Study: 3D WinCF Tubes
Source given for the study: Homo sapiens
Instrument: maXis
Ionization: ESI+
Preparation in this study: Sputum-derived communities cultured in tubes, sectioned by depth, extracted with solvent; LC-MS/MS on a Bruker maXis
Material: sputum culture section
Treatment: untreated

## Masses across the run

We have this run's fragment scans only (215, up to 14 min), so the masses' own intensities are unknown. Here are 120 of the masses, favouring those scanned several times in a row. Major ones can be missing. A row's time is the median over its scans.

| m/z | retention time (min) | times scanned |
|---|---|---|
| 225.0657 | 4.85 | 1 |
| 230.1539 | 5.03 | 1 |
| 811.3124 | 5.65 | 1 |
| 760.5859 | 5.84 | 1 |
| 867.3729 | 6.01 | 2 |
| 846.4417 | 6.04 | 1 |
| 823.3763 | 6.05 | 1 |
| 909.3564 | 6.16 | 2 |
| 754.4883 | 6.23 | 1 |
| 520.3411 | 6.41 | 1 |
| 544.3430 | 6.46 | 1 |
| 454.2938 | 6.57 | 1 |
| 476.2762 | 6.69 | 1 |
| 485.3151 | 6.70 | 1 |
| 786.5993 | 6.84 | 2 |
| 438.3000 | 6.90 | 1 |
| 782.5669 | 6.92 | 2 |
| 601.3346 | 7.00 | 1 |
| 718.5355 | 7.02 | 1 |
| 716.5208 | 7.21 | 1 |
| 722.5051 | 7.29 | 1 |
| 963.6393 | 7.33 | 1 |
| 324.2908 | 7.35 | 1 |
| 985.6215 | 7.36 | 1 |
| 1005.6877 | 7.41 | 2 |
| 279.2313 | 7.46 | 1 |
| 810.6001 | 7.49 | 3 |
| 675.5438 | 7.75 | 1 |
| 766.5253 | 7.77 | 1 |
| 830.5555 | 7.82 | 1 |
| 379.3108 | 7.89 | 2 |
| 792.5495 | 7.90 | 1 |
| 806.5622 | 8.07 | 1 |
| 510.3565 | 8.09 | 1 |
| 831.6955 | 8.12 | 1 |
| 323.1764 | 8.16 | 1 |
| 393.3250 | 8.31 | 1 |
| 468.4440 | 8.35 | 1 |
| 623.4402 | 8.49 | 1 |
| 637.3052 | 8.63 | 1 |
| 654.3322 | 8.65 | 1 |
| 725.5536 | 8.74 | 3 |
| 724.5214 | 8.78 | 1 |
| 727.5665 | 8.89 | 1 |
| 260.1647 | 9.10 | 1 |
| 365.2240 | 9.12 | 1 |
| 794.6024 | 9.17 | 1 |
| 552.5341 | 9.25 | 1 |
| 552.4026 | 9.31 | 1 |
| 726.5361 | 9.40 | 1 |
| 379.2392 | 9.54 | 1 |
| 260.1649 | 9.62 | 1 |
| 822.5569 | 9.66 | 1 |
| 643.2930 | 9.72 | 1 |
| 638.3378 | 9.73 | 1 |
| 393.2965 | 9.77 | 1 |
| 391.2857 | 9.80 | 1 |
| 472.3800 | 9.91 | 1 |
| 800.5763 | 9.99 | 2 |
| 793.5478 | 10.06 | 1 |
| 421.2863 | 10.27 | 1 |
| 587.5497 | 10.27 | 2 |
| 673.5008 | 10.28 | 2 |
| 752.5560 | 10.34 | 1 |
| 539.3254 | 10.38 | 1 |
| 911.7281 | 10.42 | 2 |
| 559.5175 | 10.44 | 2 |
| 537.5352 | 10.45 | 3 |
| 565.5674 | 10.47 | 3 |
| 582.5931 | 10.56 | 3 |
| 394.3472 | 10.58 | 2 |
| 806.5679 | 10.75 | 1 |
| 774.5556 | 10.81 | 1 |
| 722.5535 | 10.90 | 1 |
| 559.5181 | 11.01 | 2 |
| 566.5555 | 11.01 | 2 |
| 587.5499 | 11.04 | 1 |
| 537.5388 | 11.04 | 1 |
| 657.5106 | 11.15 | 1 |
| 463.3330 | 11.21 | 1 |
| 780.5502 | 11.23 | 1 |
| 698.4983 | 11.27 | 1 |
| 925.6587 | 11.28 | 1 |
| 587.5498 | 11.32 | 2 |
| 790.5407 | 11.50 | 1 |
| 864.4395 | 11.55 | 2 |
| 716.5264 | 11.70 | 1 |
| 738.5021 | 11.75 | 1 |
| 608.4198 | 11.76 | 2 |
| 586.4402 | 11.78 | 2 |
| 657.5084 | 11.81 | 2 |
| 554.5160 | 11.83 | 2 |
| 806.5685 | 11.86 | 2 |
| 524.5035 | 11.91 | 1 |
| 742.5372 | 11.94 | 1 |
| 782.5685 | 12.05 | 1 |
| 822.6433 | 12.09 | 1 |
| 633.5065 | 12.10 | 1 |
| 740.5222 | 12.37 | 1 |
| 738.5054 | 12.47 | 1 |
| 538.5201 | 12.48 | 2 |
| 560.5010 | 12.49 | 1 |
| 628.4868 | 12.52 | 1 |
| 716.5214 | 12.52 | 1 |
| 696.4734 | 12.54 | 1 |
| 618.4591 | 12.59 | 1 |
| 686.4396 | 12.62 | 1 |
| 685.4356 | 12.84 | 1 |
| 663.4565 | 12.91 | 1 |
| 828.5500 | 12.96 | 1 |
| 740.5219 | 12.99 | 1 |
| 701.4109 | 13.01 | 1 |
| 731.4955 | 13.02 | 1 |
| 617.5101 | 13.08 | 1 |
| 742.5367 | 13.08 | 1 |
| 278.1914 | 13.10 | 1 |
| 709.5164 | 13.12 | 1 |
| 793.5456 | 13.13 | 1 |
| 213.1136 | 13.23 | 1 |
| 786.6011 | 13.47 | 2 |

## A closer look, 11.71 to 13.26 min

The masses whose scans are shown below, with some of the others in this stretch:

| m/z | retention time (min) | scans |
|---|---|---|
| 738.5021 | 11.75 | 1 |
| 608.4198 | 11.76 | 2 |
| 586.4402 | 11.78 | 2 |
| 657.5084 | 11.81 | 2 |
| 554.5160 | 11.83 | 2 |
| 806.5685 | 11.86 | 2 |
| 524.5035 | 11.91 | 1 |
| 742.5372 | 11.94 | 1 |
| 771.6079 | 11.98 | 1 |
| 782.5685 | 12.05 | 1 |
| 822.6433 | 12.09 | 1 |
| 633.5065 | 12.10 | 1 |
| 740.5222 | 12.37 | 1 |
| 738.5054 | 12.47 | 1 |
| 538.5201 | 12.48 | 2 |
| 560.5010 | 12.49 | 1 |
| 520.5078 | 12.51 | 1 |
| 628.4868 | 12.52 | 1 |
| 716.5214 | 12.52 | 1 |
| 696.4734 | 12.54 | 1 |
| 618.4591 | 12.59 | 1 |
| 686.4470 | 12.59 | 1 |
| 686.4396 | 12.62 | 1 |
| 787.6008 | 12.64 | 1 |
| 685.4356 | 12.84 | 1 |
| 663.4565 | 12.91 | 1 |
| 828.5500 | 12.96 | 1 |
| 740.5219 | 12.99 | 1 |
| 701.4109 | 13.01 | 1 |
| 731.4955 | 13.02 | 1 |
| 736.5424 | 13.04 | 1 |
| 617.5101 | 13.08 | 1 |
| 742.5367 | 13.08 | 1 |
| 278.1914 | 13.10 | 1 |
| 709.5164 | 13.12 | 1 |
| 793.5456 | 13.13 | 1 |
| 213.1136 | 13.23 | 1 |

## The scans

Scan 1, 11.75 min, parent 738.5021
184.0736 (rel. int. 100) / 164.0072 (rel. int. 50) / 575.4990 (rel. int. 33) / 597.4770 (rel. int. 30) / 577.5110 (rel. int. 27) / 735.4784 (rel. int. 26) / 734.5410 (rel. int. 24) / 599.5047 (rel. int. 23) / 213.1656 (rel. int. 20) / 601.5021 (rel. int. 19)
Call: Composition C39H74NNaO8P+; not identified further. Class: Glycerophospholipids. This ion alone may not settle the call.
Fragment ions: 164.0072 C2H8NNaO4P+

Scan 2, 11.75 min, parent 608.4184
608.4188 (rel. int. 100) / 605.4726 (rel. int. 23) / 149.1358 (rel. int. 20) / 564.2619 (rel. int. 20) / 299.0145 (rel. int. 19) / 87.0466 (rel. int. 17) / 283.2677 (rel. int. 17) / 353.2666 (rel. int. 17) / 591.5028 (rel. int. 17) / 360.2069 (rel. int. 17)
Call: Tentative composition C38H55N3NaO2+. This ion alone may not settle the call.

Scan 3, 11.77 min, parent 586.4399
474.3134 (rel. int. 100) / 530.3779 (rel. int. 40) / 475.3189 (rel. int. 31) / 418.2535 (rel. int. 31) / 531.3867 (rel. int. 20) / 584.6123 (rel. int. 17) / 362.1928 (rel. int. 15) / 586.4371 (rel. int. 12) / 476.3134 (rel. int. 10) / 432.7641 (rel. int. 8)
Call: Tentative composition C38H56N3O2+. A better scan would help confirm this.

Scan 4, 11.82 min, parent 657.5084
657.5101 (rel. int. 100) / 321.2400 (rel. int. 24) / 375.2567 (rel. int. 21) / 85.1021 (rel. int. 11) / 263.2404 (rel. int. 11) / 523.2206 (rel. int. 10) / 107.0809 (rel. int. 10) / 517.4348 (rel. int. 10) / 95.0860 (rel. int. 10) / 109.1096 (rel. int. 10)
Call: Tentative composition C39H70NaO6+. This ion alone may not settle the call.

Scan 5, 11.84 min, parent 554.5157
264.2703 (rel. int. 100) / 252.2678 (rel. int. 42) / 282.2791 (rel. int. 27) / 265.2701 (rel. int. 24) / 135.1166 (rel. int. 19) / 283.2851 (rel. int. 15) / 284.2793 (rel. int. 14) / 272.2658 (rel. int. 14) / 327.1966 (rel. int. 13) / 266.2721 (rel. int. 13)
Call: Composition C34H68NO4+; not identified further.

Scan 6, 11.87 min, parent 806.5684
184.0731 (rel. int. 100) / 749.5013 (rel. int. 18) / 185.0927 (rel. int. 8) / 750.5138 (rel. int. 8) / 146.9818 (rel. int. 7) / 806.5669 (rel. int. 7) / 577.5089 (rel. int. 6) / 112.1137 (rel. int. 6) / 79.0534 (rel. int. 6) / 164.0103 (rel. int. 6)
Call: Probably PC 38:6, C46H80NO8P, as [M+H]+.
Fragment ions: 806.5669 C46H81NO8P+ (precursor) | 185.0927 C6H18O4P+ | 164.0103 C4H7NO4P+ | 79.0534 C6H7+

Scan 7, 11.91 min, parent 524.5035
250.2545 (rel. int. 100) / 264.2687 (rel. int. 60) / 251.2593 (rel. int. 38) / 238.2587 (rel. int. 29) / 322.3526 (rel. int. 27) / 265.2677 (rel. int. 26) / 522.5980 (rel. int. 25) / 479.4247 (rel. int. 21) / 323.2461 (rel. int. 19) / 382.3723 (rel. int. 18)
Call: [M+H]+ of Cer 33:1;O2, C33H65NO3 (rule-based lipid annotation). Only the total of carbons and double bonds is known.
Fragment ions: 264.2687 C18H34N+

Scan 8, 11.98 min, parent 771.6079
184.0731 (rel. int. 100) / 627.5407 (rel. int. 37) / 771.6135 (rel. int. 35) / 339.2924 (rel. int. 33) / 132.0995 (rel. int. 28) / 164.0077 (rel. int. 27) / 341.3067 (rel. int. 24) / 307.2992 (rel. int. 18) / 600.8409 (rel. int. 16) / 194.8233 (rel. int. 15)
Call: Not annotated.

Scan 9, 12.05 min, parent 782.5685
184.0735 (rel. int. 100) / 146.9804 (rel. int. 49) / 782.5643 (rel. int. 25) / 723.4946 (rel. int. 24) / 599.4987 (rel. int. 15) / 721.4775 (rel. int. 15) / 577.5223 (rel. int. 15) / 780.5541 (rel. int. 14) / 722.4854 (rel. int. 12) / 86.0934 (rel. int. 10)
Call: Probably PC 36:4, C44H80NO8P, as [M+H]+.
Fragment ions: 782.5643 C44H81NO8P+ (precursor) | 723.4946 C41H72O8P+ loss of C3H9N | 599.4987 C39H67O4+ loss of C5H14NO4P

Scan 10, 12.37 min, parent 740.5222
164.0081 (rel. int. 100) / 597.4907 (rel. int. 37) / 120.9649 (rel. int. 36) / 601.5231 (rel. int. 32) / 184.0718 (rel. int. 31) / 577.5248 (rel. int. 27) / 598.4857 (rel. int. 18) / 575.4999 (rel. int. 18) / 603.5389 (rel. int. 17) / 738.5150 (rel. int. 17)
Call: Tentatively the lipid PE 34:1 (C39H76NO8P, [M+Na]+). This ion alone may not settle the call.
Fragment ions: 598.4857 C38H64NO4+ | 164.0081 C2H8NNaO4P+

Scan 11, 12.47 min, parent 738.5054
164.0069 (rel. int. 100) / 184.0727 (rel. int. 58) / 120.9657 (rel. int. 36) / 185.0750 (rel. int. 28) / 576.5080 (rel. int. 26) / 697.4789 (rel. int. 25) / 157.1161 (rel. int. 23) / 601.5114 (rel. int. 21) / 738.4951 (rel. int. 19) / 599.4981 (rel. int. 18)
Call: Tentative composition C39H74NNaO8P+. A better scan would help confirm this.
Fragment ions: 738.4951 C39H74NNaO8P+ (precursor) | 599.4981 C37H68NaO4+ loss of C2H6NO4P | 164.0069 C2H8NNaO4P+

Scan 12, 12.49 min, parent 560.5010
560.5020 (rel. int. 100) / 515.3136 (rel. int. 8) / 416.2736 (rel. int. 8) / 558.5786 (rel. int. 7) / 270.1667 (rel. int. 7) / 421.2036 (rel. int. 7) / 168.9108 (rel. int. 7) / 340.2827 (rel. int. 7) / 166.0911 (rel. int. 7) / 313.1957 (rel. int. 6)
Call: Composition C34H67NNaO3+; not identified further. This ion alone may not settle the call.

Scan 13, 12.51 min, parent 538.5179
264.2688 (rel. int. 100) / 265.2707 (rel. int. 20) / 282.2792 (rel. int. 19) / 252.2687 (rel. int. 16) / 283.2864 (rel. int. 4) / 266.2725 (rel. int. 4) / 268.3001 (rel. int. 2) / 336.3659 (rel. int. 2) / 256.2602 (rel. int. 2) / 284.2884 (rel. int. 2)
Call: ceramide; Cer 18:1;O2/16:0; C34H67NO3; [M+H]+.
Fragment ions: 282.2792 C18H36NO+ | 264.2688 C18H34N+ | 252.2687 C17H34N+

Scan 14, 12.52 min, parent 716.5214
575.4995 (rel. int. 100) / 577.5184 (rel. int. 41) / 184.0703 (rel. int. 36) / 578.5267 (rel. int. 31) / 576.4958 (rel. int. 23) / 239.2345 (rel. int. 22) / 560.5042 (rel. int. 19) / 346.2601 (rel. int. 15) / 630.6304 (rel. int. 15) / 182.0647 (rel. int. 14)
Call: Tentative composition C39H75NO8P+.
Fragment ions: 577.5184 C37H69O4+ loss of C2H6NO4P | 576.4958 C36H66NO4+ loss of C3H9O4P | 575.4995 C37H67O4+ loss of C2H8NO4P | 560.5042 C36H66NO3+ loss of C3H9O5P | 346.2601 C18H36NO5+ | 239.2345 C16H31O+

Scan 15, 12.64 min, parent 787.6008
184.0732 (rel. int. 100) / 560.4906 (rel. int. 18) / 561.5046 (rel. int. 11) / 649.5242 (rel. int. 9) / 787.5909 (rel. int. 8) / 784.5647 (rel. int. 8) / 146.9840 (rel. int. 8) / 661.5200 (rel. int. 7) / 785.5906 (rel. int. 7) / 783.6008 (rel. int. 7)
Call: Tentative composition C43H84N2O8P+.
Fragment ions: 787.5909 C43H84N2O8P+ (precursor) | 146.9840 C4H4O4P+

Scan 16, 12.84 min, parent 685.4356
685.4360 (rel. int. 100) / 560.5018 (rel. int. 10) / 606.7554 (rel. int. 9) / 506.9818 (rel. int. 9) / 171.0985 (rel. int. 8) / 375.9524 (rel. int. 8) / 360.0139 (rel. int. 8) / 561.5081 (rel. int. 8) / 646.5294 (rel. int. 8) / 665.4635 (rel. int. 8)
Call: Composition C42H63NaO4P+; not identified further. This ion alone may not settle the call.

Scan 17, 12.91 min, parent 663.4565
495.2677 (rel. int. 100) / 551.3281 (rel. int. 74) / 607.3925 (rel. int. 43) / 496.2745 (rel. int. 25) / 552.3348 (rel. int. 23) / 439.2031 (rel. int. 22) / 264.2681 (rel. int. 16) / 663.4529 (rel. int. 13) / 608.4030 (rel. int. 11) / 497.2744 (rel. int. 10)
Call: Composition C42H64O4P+; not identified further. A better scan would help confirm this.
Fragment ions: 663.4529 C42H64O4P+ (precursor) | 607.3925 C38H56O4P+ loss of C4H8 | 551.3281 C34H48O4P+ loss of C8H16 | 495.2677 C30H40O4P+ loss of C12H24 | 439.2031 C26H32O4P+

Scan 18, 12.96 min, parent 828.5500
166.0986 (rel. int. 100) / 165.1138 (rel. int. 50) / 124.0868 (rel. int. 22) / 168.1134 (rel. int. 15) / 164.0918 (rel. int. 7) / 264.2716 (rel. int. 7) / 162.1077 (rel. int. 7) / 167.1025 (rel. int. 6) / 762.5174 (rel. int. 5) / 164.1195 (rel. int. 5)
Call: Tentatively the lipid PC 38:6 (C46H80NO8P, [M+Na]+). This ion alone may not settle the call.
Fragment ions: 164.0918 C6H14NO4+

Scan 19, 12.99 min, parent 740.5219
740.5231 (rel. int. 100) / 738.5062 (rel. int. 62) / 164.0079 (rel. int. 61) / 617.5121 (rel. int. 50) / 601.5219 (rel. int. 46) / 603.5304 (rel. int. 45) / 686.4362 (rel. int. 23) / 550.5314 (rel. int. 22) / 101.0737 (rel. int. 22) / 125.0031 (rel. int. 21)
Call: Tentative composition C41H75NO8P+.

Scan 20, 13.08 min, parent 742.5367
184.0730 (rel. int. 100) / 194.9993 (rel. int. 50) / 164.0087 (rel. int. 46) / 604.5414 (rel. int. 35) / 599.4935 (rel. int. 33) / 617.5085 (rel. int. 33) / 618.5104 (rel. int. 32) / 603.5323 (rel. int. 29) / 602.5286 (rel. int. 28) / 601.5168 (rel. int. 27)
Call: Tentative composition C41H77NO8P+.
Fragment ions: 618.5104 C38H68NO5+ loss of C3H9O3P | 603.5323 C39H71O4+ loss of C2H6NO4P | 601.5168 C39H69O4+ loss of C2H8NO4P

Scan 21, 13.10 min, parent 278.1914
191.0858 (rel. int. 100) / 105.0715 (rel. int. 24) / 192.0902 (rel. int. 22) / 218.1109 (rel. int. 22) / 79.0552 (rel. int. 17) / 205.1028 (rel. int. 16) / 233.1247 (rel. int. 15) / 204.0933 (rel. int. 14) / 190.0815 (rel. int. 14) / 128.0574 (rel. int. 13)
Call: Tentative composition C20H24N+. Much of the strong signal is not assigned to this ion.

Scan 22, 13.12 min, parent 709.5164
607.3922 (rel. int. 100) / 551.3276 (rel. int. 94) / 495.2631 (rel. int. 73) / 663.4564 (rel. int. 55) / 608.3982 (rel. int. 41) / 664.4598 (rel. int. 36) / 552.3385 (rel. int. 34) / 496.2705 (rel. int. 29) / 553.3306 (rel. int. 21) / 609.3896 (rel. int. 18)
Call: Precursor loses C2H7N to 664.4598.

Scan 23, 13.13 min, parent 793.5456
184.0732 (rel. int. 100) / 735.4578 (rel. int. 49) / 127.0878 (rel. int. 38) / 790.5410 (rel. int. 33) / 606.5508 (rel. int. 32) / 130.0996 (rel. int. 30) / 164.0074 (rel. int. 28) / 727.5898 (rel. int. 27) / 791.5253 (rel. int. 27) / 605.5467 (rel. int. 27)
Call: No annotation.

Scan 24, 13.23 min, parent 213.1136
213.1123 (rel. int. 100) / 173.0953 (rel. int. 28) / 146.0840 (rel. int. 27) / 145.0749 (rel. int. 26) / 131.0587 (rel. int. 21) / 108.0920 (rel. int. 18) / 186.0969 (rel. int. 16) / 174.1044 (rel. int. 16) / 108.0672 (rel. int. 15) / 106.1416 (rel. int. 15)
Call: Tentative composition C12H13N4+.

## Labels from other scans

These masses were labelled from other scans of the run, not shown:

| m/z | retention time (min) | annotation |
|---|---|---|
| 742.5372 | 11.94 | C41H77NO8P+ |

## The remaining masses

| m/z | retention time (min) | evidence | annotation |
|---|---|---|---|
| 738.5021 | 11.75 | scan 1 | probably C39H74NNaO8P+ |
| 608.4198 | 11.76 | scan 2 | tentatively C38H55N3NaO2+ |
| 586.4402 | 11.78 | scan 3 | tentatively C38H56N3O2+ |
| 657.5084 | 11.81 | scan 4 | tentatively C39H70NaO6+ |
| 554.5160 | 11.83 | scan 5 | probably C34H68NO4+ |
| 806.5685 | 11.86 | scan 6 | likely PC 38:6, C46H80NO8P [M+H]+ |
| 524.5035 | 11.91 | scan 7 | Cer 33:1;O2, C33H65NO3 [M+H]+ |
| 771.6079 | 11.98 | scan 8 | unknown |
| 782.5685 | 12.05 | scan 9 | likely PC 36:4, C44H80NO8P [M+H]+ |
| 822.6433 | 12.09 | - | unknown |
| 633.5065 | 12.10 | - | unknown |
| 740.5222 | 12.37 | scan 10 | tentatively PE 34:1, C39H76NO8P [M+Na]+ |
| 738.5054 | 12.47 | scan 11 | tentatively C39H74NNaO8P+ |
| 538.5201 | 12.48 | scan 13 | Cer 18:1;O2/16:0, C34H67NO3 [M+H]+ |
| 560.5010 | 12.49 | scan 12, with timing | probably [M+Na]+ of the molecule that gives 538.5201 (Cer 18:1;O2/16:0) |
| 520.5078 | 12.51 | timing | probably [M+H-H2O]+ of the molecule that gives 538.5201 (Cer 18:1;O2/16:0) |
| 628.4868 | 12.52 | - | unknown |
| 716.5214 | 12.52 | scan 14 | tentatively C39H75NO8P+ |
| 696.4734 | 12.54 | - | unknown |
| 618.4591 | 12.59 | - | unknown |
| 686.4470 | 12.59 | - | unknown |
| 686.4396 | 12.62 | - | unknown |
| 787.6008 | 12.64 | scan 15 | tentatively C43H84N2O8P+ |
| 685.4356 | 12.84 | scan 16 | probably C42H63NaO4P+ |
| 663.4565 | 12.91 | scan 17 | probably C42H64O4P+ |
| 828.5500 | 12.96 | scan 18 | tentatively PC 38:6, C46H80NO8P [M+Na]+ |
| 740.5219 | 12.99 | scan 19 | tentatively C41H75NO8P+ |
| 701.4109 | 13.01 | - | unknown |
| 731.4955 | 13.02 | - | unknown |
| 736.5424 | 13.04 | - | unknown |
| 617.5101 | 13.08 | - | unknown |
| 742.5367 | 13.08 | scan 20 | tentatively C41H77NO8P+ |
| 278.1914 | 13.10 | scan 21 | tentatively C20H24N+ (the spectrum may be mixed) |
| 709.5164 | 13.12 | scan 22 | unknown |
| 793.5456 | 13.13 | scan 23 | unknown |
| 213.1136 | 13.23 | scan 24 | tentatively C12H13N4+ |

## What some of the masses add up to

- At 12.48 min, 3 masses probably come from one molecule, Cer 18:1;O2/16:0 (C34H67NO3): 538.5201 [M+H]+, 560.5010 [M+Na]+ and 520.5078 [M+H-H2O]+.